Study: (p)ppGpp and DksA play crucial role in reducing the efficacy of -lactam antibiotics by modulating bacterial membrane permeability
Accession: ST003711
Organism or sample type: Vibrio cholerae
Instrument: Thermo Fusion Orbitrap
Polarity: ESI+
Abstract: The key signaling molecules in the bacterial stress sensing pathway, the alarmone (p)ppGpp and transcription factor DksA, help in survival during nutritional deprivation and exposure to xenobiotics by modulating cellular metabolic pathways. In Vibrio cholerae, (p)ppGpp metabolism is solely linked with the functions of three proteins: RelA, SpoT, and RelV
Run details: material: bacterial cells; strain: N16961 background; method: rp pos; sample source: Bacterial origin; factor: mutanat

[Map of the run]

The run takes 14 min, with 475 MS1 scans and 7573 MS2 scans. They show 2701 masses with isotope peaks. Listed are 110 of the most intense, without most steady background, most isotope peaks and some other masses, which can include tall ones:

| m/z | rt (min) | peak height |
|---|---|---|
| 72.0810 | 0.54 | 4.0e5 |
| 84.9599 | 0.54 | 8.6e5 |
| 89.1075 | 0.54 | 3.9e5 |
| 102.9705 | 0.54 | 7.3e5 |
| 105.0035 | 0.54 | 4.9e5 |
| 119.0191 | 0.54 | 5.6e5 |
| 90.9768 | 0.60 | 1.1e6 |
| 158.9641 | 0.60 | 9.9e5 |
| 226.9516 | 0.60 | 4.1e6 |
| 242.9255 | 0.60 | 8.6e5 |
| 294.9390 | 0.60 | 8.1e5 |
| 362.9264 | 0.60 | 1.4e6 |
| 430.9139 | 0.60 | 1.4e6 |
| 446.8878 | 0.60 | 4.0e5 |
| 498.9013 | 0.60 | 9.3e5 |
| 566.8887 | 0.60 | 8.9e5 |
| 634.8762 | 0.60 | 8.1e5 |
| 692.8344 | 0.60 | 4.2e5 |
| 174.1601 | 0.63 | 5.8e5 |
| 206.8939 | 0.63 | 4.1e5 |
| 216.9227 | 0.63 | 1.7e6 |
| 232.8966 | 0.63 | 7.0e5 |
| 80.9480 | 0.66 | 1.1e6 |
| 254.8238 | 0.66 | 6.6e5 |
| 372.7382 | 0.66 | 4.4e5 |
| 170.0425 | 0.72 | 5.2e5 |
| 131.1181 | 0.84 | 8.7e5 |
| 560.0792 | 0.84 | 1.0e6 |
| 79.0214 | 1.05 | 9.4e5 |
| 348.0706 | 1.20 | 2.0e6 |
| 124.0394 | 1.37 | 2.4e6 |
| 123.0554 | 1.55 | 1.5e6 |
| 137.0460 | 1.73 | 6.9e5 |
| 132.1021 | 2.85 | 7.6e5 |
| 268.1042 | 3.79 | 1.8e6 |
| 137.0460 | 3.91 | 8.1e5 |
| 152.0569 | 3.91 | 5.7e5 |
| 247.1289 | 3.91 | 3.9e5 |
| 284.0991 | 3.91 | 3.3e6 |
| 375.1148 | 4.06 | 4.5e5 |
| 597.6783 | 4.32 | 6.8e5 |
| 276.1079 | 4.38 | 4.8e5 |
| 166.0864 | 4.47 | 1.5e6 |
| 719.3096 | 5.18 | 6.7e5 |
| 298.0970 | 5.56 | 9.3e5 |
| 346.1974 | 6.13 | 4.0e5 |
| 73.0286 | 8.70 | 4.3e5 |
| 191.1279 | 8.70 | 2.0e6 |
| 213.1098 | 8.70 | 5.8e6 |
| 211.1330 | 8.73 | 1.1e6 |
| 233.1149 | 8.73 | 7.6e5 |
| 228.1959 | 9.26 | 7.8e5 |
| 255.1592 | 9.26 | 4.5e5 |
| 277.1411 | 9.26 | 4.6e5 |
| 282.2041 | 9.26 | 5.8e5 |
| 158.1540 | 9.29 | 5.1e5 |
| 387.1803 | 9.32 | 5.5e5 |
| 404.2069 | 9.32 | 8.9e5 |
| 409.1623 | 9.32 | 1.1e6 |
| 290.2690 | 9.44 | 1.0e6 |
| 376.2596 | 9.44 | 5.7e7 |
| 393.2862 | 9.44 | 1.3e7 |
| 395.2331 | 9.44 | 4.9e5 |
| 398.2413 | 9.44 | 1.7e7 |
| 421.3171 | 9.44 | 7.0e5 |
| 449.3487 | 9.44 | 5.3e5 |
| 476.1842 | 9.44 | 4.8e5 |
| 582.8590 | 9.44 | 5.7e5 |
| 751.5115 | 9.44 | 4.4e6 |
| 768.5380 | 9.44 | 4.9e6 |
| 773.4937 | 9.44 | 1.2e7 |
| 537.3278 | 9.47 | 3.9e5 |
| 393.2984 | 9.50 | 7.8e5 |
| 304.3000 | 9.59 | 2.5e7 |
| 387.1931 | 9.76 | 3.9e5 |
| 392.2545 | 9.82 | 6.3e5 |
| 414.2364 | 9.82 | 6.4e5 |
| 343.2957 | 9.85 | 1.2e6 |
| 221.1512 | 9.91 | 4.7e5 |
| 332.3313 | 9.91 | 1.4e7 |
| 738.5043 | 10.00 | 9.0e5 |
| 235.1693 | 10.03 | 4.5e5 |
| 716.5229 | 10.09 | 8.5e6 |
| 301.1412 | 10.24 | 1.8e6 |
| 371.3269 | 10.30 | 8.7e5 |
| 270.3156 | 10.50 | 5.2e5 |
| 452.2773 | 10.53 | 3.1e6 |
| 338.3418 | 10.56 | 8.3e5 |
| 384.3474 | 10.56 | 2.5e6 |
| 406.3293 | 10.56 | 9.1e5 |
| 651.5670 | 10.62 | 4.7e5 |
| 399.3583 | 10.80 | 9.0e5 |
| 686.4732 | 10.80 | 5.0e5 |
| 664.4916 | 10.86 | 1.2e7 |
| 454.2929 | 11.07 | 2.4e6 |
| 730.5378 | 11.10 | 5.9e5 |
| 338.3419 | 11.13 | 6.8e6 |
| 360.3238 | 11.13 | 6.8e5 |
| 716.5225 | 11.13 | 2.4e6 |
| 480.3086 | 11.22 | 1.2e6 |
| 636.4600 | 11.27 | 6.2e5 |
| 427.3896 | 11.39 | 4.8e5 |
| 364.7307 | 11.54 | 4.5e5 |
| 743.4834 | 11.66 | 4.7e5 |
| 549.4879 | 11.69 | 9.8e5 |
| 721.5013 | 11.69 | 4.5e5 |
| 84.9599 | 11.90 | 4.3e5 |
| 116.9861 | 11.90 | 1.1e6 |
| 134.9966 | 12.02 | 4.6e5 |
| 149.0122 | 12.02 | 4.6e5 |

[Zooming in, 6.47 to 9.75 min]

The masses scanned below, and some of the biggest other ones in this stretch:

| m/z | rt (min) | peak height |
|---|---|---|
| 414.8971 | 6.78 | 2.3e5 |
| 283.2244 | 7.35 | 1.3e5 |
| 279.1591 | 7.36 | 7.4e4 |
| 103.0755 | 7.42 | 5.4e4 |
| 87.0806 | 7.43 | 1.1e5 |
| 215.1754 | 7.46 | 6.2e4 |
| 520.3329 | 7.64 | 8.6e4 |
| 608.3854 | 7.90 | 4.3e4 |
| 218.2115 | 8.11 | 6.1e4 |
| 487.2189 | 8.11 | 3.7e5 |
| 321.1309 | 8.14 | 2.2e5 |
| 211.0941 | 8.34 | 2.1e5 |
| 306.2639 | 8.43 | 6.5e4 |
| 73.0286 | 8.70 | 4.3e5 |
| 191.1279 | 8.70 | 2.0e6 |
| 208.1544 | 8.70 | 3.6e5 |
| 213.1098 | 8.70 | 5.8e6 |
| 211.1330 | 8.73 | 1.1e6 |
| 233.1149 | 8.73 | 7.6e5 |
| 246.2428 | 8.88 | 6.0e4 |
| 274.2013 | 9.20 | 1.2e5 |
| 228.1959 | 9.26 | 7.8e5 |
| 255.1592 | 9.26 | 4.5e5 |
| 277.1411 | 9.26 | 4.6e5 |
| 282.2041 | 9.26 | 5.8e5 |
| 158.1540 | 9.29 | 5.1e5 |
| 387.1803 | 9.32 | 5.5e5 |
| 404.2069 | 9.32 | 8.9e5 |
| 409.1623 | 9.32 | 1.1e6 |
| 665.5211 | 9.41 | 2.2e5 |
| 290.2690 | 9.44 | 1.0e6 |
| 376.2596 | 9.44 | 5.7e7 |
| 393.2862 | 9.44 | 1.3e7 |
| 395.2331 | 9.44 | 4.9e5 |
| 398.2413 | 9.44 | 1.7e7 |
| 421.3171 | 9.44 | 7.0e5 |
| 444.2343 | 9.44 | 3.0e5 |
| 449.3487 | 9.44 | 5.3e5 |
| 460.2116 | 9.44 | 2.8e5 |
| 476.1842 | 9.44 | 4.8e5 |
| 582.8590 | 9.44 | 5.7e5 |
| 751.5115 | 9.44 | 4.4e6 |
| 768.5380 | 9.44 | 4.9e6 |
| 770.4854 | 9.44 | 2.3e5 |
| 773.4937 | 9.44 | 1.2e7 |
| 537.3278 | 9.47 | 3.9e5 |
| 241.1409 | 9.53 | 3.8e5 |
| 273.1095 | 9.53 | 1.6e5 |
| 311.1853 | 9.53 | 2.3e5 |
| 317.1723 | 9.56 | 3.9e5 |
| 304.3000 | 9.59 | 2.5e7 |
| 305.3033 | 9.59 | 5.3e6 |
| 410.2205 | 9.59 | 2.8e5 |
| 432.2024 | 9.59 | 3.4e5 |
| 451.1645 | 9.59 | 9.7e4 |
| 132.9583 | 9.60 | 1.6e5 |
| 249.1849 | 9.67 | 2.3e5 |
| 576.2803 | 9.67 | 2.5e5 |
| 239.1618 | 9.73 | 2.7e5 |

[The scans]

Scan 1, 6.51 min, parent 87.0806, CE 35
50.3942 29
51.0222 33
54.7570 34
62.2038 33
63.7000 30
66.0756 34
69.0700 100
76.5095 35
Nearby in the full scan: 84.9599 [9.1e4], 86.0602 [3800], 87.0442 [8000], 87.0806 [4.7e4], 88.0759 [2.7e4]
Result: The ion is C5H11O+. Much of the strong signal is not assigned to this ion.

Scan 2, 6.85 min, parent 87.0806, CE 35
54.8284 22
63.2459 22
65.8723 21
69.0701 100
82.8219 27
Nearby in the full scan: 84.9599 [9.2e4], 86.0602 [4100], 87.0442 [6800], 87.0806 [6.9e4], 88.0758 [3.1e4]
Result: The ion is C5H11O+. This scan alone may not settle the call.
Chance of each structure for C5H10O [M+H]+:
- Cyclopentanol, OC1CCCC1 (0.10)
- 2-methyl-3-buten-2-ol, C=CC(C)(C)O (0.04)
- none of these (0.86)
Fragment ions:
- 69.0701: C5H9+

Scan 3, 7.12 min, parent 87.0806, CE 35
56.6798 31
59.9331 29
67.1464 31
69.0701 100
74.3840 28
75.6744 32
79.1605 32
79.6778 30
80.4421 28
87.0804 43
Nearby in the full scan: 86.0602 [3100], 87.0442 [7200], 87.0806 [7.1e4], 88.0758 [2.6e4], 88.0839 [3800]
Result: The ion is C5H11O+. This scan alone may not settle the call. Much of the strong signal is not assigned to this ion.

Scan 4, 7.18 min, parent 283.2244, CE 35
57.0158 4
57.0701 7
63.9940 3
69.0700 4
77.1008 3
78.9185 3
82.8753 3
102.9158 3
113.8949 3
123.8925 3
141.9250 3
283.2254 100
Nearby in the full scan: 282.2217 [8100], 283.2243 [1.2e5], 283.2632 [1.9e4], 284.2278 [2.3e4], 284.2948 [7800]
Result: The ion is C15H32NaO3+. This ion alone may not settle the call.

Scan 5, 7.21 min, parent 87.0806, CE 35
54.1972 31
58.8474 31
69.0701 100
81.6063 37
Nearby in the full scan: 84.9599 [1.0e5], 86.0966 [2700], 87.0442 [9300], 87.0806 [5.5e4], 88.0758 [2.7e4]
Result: The ion is C5H11O+. This scan alone may not settle the call.
Chance of each structure for C5H10O [M+H]+:
- Cyclopentanol, OC1CCCC1 (0.13)
- 2-methyl-3-buten-2-ol, C=CC(C)(C)O (0.05)
- 2-Methyltetrahydrofuran, CC1CCCO1 (0.03)
- none of these (0.79)
Fragment ions:
- 69.0701: C5H9+

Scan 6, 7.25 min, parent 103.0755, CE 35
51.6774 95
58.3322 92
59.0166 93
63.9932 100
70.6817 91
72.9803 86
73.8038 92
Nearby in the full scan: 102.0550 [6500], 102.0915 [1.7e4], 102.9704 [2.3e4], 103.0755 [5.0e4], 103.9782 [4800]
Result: Likely formula C5H10O2 ([M+H]+, ion C5H11O2+). Much of the strong signal is not assigned to this ion.

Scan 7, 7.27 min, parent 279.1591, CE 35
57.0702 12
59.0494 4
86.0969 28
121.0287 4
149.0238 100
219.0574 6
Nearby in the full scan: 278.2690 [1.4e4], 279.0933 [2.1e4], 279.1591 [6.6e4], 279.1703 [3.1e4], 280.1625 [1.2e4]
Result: Low-mass fragments fit 86.0969 C5H12N+, 57.0702 C4H9+. No formula scored well. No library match.

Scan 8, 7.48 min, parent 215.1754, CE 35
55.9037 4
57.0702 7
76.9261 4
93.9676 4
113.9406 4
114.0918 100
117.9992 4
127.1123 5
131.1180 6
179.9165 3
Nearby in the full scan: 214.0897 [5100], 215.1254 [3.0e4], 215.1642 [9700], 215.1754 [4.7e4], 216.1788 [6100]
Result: Likely formula C11H22N2O2 ([M+H]+, ion C11H23N2O2+).
Chance of each structure for C11H22N2O2 [M+H]+:
- 6-(pentanoylamino)hexanamide, CCCCC(=O)NCCCCCC(N)=O (0.43)
- none of these (0.57)
Fragment ions:
- 131.1180: C6H15N2O+
- 127.1123: C8H15O+
- 114.0918: C6H12NO+
- 57.0702: C4H9+

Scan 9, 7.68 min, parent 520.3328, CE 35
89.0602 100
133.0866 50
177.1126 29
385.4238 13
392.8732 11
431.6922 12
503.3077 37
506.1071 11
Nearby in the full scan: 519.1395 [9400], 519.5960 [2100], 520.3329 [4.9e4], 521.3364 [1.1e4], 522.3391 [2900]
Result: C22H46O12, seen as [M+NH4]+; assigned to undecaethylene glycol, OCCOCCOCCOCCOCCOCCOCCOCCOCCOCCOCCO. Class: Organooxygen compounds.
Chance of each structure for C22H46O12 [M+NH4]+:
- undecaethylene glycol, OCCOCCOCCOCCOCCOCCOCCOCCOCCOCCOCCO (0.92)
- none of these (0.08)
Fragment ions:
- 503.3077: C22H47O12+
- 177.1126: C8H17O4+ (*CCOCCOCCOCCO)
- 133.0866: C6H13O3+ (*CCOCCOCCO)
- 89.0602: C4H9O2+ (*CCOCCO)

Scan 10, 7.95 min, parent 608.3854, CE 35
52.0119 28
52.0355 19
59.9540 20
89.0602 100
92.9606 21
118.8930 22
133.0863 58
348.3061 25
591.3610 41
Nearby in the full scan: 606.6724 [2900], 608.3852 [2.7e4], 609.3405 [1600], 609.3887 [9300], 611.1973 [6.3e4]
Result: C26H54O14, seen as [M+NH4]+; assigned to HO-PEG13-OH, OCCOCCOCCOCCOCCOCCOCCOCCOCCOCCOCCOCCOCCO. Class: Organooxygen compounds.
Chance of each structure for C26H54O14 [M+NH4]+:
- HO-PEG13-OH, OCCOCCOCCOCCOCCOCCOCCOCCOCCOCCOCCOCCOCCO (0.94)
- none of these (0.06)
Fragment ions:
- 591.3610: C26H55O14+
- 133.0863: C6H13O3+ (*CCOCCOCCO)
- 89.0602: C4H9O2+ (*CCOCCO)

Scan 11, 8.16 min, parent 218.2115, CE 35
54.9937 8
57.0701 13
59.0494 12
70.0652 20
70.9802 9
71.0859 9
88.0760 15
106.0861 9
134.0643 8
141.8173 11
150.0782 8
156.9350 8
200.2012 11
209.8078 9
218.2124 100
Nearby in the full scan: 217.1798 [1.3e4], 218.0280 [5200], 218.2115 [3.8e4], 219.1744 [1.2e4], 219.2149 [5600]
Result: The ion is C12H28NO2+.
Chance of each structure:
- 2-[2-hydroxyethyl(octyl)amino]ethanol, CCCCCCCCN(CCO)CCO as [M+H]+ (0.13)
- Dodecanoic acid, CCCCCCCCCCCC(=O)O as [M+NH4]+ (0.06)
- none of these (0.81)
Fragment ions:
- 218.2124: C12H28NO2+ precursor
- 200.2012: C12H26NO+
- 106.0861: C4H12NO2+
- 88.0760: C4H10NO+
- 71.0859: C5H11+
- 70.0652: C4H8N+
- 59.0494: C3H7O+
- 57.0701: C4H9+

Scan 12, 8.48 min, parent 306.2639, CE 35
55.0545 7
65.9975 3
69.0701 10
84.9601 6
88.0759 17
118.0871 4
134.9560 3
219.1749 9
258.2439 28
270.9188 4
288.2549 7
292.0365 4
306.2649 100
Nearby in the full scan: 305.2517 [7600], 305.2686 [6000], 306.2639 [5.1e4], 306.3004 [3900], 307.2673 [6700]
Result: Best ion formula, uncertain: C16H36NO4+.
Fragment ions:
- 306.2649: C16H36NO4+ precursor
- 288.2549: C16H34NO3+
- 258.2439: C15H32NO2+
- 118.0871: C5H12NO2+
- 88.0759: C4H10NO+
- 69.0701: C5H9+
- 55.0545: C4H7+

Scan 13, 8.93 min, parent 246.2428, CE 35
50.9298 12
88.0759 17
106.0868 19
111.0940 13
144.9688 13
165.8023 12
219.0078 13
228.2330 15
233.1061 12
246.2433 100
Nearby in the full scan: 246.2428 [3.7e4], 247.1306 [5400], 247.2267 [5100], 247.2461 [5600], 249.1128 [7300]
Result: The ion is C14H32NO2+.

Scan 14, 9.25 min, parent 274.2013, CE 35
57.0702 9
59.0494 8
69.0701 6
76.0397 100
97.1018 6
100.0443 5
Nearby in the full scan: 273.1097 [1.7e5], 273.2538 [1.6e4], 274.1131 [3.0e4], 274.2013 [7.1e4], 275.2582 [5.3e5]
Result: The ion is C14H28NO4+.
Fragment ions:
- 97.1018: C7H13+
- 76.0397: C2H6NO2+
- 69.0701: C5H9+
- 59.0494: C3H7O+
- 57.0702: C4H9+

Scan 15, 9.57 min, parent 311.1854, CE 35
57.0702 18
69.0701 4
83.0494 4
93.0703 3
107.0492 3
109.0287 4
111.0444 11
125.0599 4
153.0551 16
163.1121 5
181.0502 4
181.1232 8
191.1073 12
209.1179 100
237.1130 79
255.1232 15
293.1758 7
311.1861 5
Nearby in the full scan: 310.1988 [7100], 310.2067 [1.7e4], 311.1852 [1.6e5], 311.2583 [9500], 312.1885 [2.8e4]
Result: Likely formula C17H26O5 ([M+H]+, ion C17H27O5+).
Fragment ions:
- 311.1861: C17H27O5+ precursor
- 293.1758: C17H25O4+
- 255.1232: C13H19O5+
- 237.1130: C13H17O4+
- 209.1179: C12H17O3+
- 191.1073: C12H15O2+
- 181.1232: C11H17O2+
- 163.1121: C11H15O+
- 153.0551: C8H9O3+
- 111.0444: C6H7O2+
- 109.0287: C6H5O2+
- 83.0494: C5H7O+
- 69.0701: C5H9+
- 57.0702: C4H9+

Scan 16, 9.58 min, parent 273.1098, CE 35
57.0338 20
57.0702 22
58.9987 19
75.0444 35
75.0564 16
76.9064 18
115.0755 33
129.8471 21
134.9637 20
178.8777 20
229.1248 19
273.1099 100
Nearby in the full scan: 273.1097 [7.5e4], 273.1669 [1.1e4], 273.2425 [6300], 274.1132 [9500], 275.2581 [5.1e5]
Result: The ion is C14H18NaO4+. This ion alone may not settle the call.

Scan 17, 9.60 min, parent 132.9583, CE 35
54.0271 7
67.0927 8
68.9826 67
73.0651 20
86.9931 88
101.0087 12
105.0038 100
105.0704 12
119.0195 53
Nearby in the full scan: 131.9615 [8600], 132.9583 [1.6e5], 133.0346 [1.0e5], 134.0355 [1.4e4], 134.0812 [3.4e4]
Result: No formula scored well. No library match.

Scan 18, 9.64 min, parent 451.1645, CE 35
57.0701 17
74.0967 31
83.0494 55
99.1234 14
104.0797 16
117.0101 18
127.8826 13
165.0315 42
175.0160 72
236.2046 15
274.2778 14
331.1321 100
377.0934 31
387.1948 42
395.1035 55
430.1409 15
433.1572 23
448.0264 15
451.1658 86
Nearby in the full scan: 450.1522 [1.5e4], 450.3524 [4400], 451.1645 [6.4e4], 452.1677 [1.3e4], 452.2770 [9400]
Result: Neutral losses: C4H8 to 395.1035. Low-mass fragments fit 83.0494 C5H7O+, 74.0967 C4H12N+, 57.0701 C4H9+. No formula scored well. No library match.

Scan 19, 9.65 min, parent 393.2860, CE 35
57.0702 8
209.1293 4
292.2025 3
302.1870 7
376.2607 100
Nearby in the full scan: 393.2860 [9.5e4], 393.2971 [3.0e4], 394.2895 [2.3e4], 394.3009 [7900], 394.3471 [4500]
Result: Tentatively CC(C)(C)C(=O)Nc1cc(NC(=O)C(C)(C)C)cc(NC(=O)C(C)(C)C)c1 (C21H33N3O3, [M+NH4]+).
Chance of each structure for C21H33N3O3 [M+NH4]+:
- CC(C)(C)C(=O)Nc1cc(NC(=O)C(C)(C)C)cc(NC(=O)C(C)(C)C)c1 (0.61)
- none of these (0.39)
Fragment ions:
- 376.2607: C21H34N3O3+
- 209.1293: C11H17N2O2+
- 57.0702: C4H9+

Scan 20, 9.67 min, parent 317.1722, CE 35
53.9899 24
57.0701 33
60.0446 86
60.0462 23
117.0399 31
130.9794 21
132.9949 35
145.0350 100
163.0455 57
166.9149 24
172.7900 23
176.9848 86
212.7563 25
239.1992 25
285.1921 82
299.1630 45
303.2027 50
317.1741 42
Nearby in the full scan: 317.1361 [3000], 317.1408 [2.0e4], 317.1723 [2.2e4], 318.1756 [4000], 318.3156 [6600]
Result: Best ion formula, uncertain: C17H26NaO4+. This ion alone may not settle the call. Much of the strong signal is not assigned to this ion. The spectrum may be mixed.

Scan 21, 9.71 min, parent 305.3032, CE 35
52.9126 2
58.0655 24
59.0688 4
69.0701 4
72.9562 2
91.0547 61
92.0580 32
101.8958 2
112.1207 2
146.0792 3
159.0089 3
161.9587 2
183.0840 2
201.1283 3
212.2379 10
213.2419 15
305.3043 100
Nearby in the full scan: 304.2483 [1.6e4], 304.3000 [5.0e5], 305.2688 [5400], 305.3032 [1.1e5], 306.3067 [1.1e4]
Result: The ion is C21H38N+. The selected precursor is its M+1 isotope peak.

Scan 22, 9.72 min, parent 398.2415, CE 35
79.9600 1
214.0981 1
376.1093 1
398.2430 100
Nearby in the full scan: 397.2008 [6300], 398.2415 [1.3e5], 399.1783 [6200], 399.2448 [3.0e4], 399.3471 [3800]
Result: Appears at about the same time as scan 19, and together they fit one molecule, C21H33N3O3, as [M+NH4]+ there and [M+Na]+ here. So this ion is probably C21H33N3NaO3+.

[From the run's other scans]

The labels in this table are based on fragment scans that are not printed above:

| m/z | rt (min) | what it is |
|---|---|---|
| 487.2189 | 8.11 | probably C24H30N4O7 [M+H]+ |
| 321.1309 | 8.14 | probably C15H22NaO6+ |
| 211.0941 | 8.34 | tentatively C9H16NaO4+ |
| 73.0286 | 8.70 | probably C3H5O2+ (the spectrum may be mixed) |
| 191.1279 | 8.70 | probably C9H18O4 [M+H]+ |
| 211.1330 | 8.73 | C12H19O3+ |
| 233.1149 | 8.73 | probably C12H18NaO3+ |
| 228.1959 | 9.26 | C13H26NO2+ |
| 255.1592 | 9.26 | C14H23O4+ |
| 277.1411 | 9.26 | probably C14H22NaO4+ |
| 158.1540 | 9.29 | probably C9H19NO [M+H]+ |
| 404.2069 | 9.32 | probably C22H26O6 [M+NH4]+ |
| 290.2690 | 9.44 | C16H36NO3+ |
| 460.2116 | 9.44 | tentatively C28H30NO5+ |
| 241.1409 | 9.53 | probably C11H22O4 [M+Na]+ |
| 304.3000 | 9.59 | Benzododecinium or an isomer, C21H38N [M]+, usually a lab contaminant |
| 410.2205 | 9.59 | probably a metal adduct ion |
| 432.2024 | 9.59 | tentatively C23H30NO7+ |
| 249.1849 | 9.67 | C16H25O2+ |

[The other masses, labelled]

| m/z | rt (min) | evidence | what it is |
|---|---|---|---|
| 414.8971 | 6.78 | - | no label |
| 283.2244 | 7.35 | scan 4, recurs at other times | probably C15H32NaO3+ (perhaps background, or a peak's tail) |
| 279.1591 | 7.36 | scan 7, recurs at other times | no label (perhaps background, or a peak's tail) |
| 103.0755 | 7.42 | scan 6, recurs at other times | probably C5H10O2 [M+H]+ (the spectrum may be mixed) (perhaps background, or a peak's tail) |
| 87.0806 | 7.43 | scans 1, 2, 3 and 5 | probably C5H11O+ (the spectrum may be mixed) |
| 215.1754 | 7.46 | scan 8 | probably C11H22N2O2 [M+H]+ |
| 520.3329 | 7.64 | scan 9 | undecaethylene glycol, C22H46O12 [M+NH4]+, usually a lab contaminant |
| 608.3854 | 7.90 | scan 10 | HO-PEG13-OH, C26H54O14 [M+NH4]+, usually a lab contaminant |
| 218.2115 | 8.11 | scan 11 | C12H28NO2+ |
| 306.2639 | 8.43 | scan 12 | tentatively C16H36NO4+ |
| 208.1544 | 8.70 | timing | probably [M+NH4]+ of the molecule that gives 191.1279 (C9H18O4) |
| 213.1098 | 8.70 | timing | probably [M+Na]+ of the molecule that gives 191.1279 (C9H18O4) |
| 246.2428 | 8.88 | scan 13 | probably C14H32NO2+ |
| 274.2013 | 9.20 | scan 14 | C14H28NO4+ |
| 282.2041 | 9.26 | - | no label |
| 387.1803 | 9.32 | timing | probably [M+H]+ of the molecule that gives 404.2069 (C22H26O6) |
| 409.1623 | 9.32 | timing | probably [M+Na]+ of the molecule that gives 404.2069 (C22H26O6) |
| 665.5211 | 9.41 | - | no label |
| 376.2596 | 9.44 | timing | probably [M+H]+ of the molecule that gives 393.2862 (C21H33N3O3), usually a lab contaminant |
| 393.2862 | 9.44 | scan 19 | tentatively CC(C)(C)C(=O)Nc1cc(NC(=O)C(C)(C)C)cc(NC(=O)C(C)(C)C)c1, C21H33N3O3 [M+NH4]+, usually a lab contaminant |
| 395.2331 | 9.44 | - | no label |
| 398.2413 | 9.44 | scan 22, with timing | probably [M+Na]+ of the molecule that gives 393.2862 (C21H33N3O3), usually a lab contaminant |
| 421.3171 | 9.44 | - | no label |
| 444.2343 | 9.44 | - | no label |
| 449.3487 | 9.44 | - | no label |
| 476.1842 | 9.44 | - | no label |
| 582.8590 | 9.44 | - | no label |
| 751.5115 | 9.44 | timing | probably [2M+H]+ of the molecule that gives 393.2862 (C21H33N3O3), usually a lab contaminant |
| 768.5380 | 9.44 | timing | probably [2M+NH4]+ of the molecule that gives 393.2862 (C21H33N3O3), usually a lab contaminant |
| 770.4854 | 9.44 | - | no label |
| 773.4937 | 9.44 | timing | probably [2M+Na]+ of the molecule that gives 393.2862 (C21H33N3O3), usually a lab contaminant |
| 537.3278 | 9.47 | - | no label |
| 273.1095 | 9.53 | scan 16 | probably C14H18NaO4+ |
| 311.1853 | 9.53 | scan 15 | probably C17H26O5 [M+H]+ |
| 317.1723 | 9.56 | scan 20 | tentatively C17H26NaO4+ (the spectrum may be mixed) |
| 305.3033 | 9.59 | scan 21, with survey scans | probably an isotope peak of 304.3000 |
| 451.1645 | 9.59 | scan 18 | no label |
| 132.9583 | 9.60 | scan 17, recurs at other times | no label (perhaps background, or a peak's tail) |
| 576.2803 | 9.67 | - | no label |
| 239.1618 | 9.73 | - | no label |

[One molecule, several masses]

- At 8.70 min, 3 masses probably come from one molecule, C9H18O4: 191.1279 [M+H]+, 213.1098 [M+Na]+ and 208.1544 [M+NH4]+.
- At 9.32 min, 3 masses probably come from one molecule, C22H26O6: 404.2069 [M+NH4]+, 387.1803 [M+H]+ and 409.1623 [M+Na]+.
- At 9.44 min, 6 masses probably come from one molecule, tentatively CC(C)(C)C(=O)Nc1cc(NC(=O)C(C)(C)C)cc(NC(=O)C(C)(C)C)c1 (C21H33N3O3), usually a lab contaminant: 393.2862 [M+NH4]+, 376.2596 [M+H]+, 398.2413 [M+Na]+, 751.5115 [2M+H]+, 773.4937 [2M+Na]+ and 768.5380 [2M+NH4]+.